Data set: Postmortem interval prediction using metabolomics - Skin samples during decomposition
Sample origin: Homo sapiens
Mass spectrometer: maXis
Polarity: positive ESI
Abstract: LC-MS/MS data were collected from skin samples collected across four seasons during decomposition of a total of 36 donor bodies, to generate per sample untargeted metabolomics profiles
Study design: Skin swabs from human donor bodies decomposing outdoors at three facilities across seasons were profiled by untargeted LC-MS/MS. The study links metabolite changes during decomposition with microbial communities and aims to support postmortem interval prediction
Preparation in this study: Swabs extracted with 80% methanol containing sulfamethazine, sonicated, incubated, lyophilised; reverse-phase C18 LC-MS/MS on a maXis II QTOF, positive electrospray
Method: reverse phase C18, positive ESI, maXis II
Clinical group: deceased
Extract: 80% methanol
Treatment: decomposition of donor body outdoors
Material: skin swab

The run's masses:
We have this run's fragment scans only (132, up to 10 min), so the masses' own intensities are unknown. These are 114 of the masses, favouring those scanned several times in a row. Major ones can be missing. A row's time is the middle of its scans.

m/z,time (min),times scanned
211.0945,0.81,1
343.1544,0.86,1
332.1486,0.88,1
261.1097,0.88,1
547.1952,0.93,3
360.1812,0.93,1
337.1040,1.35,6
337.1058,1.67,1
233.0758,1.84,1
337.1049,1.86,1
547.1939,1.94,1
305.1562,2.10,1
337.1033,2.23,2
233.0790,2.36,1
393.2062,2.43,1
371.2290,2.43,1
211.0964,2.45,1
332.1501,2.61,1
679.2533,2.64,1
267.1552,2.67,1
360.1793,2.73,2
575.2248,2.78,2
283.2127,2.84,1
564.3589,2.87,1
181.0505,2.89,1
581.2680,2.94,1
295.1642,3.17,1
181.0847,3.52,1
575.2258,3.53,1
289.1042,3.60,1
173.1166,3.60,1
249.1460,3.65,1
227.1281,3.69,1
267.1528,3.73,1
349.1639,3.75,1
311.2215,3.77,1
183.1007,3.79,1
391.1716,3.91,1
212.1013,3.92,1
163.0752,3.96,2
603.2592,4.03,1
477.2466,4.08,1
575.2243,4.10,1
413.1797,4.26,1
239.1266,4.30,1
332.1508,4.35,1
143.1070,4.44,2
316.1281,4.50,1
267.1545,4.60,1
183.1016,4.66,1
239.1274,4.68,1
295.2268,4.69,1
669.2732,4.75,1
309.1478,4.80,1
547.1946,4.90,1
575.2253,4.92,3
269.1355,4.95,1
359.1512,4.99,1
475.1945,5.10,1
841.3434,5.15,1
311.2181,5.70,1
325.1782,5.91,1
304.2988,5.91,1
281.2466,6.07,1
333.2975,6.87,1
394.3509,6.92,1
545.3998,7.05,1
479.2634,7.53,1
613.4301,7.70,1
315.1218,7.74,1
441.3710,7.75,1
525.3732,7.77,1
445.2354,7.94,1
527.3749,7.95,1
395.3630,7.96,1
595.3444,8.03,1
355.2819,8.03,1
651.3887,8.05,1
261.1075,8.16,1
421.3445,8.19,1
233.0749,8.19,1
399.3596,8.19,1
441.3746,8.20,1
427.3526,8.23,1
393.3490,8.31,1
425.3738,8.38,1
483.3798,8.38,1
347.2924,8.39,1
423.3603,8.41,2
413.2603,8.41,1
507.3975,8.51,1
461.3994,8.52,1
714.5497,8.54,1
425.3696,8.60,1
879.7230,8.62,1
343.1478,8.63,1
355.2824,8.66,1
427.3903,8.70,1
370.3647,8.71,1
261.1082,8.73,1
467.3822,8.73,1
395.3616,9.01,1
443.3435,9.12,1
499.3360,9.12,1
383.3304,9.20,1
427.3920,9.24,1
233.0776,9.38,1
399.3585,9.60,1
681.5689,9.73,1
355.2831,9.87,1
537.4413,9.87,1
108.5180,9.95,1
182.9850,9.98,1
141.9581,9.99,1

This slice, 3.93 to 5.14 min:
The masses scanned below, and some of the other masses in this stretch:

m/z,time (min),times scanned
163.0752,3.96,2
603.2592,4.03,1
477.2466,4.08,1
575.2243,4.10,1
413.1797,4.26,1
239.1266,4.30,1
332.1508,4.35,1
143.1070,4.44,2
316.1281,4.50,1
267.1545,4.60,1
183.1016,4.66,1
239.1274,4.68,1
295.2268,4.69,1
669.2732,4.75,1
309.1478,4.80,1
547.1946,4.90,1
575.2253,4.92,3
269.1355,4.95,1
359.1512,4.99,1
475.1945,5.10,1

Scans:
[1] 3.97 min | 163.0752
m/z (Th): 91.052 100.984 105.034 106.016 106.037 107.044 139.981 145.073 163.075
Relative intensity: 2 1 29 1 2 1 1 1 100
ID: Composition C10H11O2+; not identified further. This scan alone may not settle the call.
Peaks:
- 105.034 C7H5O+ (loss of C3H6O)
- 163.075 precursor
Possible structures for C10H10O2 [M+H]+ (probability):
- Allyl benzoate, C=CCOC(=O)c1ccccc1, p=26%
- Benzoylacetone, CC(=O)CC(=O)c1ccccc1, p=16%
- cyclopropyl benzoate, O=C(OC1CC1)c1ccccc1, p=5%
- 2-(oxiran-2-yl)-1-phenylethanone, O=C(CC1CO1)c1ccccc1, p=3%
- something else, p=50%

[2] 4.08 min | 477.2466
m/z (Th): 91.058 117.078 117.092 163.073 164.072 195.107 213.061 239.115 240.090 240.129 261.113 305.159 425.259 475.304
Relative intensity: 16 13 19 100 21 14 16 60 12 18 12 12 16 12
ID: Composition C26H37O8+; not identified further. This scan alone may not settle the call. Some main peaks are unassigned, so the spectrum may be mixed.

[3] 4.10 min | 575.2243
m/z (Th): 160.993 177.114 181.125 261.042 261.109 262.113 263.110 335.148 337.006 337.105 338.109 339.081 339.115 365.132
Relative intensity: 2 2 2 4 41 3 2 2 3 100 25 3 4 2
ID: Tentative composition C31H36NaO9+.

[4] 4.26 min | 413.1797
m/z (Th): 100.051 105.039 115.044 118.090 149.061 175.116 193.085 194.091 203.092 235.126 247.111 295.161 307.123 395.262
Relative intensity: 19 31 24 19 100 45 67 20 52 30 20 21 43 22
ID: Unassigned.

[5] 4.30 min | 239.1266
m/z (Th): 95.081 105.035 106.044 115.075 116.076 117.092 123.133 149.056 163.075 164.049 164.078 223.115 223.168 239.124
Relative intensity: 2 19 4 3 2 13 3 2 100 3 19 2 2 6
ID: Ion C13H19O4+, likely [M+H]+ of C13H18O4; structure open. This scan alone may not settle the call.
Peaks:
- 105.035 C7H5O+ (loss of C6H14O3)
- 117.092 C6H13O2+ (loss of C7H6O2)
- 163.075 C10H11O2+ (loss of C3H8O2)
Possible structures for C13H18O4 [M+H]+ (probability):
- 1-(2-hydroxypropoxy)propan-2-yl benzoate, CC(O)COCC(C)OC(=O)c1ccccc1, p=17%
- 1-(1-hydroxypropan-2-yloxy)propan-2-yl benzoate, CC(CO)OCC(C)OC(=O)c1ccccc1, p=8%
- 2-(2-hydroxypropoxy)propyl benzoate, CC(O)COC(C)COC(=O)c1ccccc1, p=8%
- 3-(3-hydroxypropoxy)propyl benzoate, O=C(OCCCOCCCO)c1ccccc1, p=5%
- 2-(1-hydroxypropan-2-yloxy)propyl benzoate, CC(CO)OC(C)COC(=O)c1ccccc1, p=4%
- something else, p=58%

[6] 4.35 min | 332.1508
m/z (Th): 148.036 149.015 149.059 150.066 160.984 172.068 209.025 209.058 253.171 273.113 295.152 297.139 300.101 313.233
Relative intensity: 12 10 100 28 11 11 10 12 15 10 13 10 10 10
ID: Ion C18H22NO5+, likely [M+NH4]+ of C18H18O5; structure open. This scan alone may not settle the call.
Peaks:
- 149.059 C9H9O2+ (loss of C9H13NO3)
- 273.113 C16H17O4+ (loss of C2H5NO)
Possible structures for C18H18O5 [M+NH4]+ (probability):
- Diethylene glycol dibenzoate, O=C(OCCOCCOC(=O)c1ccccc1)c1ccccc1, p=43%
- something else, p=57%

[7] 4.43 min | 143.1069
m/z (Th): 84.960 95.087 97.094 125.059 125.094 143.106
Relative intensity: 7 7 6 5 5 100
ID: Tentative composition C8H15O2+.

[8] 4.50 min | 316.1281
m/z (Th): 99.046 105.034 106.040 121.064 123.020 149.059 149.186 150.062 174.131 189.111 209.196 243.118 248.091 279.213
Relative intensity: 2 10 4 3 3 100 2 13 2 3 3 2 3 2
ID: Tentative composition C18H19O5+. What was isolated is the M+1 isotope of that ion.

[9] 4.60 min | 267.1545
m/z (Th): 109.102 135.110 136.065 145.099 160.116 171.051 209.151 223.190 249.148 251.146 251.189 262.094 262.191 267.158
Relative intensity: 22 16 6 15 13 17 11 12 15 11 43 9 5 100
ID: Small ions: 109.102 C8H13+.

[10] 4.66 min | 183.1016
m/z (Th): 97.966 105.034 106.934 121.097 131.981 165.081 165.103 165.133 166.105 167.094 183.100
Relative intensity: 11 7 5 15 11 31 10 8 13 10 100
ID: Tentative composition C10H15O3+. This scan alone may not settle the call.

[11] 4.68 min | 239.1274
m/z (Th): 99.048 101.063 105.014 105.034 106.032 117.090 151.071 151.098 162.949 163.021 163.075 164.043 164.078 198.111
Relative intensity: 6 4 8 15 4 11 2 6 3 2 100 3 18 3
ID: Ion C13H19O4+, likely [M+H]+ of C13H18O4; structure open. Likely class: Benzene and substituted derivatives. This scan alone may not settle the call.
Peaks:
- 105.034 C7H5O+ (loss of C6H14O3)
- 117.090 C6H13O2+ (loss of C7H6O2)
- 151.098 C6H15O4+ (loss of C7H4)
- 163.075 C10H11O2+ (loss of C3H8O2)
Possible structures for C13H18O4 [M+H]+ (probability):
- 1-(2-hydroxypropoxy)propan-2-yl benzoate, CC(O)COCC(C)OC(=O)c1ccccc1, p=17%
- 1-(1-hydroxypropan-2-yloxy)propan-2-yl benzoate, CC(CO)OCC(C)OC(=O)c1ccccc1, p=8%
- 2-(2-hydroxypropoxy)propyl benzoate, CC(O)COC(C)COC(=O)c1ccccc1, p=8%
- 3-(3-hydroxypropoxy)propyl benzoate, O=C(OCCCOCCCO)c1ccccc1, p=5%
- 2-(1-hydroxypropan-2-yloxy)propyl benzoate, CC(CO)OC(C)COC(=O)c1ccccc1, p=4%
- something else, p=58%

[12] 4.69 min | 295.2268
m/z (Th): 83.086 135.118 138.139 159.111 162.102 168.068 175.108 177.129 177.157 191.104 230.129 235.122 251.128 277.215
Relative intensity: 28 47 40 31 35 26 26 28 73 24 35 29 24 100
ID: Tentative composition C18H31O3+. Some main peaks are unassigned, so the spectrum may be mixed.

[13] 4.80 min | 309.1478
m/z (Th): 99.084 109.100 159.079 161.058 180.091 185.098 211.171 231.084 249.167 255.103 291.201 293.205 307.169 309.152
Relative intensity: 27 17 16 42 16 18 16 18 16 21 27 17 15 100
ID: Losses from the precursor: H3PO4 to 211.171.

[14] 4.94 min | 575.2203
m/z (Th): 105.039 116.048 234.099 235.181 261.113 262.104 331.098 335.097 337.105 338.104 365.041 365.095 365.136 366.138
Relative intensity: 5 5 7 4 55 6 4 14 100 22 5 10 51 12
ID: Ion C31H36NaO9+, likely [M+Na]+ of C31H36O9; structure open.

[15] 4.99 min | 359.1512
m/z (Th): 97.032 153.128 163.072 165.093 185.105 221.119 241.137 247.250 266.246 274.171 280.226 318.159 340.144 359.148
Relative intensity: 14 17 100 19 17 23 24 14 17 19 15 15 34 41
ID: Tentative composition C20H23O6+. This scan alone may not settle the call. Some main peaks are unassigned, so the spectrum may be mixed.

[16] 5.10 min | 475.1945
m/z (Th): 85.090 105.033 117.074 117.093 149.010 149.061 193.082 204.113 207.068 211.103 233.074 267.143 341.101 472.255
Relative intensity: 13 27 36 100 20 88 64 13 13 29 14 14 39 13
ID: Tentative composition C25H31O9+. This ion alone may not settle the call. Some main peaks are unassigned, so the spectrum may be mixed.

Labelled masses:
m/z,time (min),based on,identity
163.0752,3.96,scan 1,probably C10H11O2+
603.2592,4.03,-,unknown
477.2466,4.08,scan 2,probably C26H37O8+ (the spectrum may be mixed)
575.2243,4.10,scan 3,tentatively C31H36NaO9+
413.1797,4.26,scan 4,unknown
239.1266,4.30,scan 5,probably C13H18O4 [M+H]+
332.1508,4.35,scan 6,probably C18H18O5 [M+NH4]+
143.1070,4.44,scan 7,tentatively C8H15O2+
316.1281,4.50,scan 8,perhaps an isotope peak of C18H19O5+
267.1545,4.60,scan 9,unknown
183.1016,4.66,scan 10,tentatively C10H15O3+
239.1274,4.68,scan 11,probably C13H18O4 [M+H]+
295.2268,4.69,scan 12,tentatively C18H31O3+ (the spectrum may be mixed)
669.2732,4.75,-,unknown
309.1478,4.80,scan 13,unknown
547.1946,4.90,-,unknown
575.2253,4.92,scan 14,probably C31H36O9 [M+Na]+
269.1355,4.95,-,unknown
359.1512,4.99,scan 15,tentatively C20H23O6+ (the spectrum may be mixed)
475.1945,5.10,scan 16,tentatively C25H31O9+ (the spectrum may be mixed)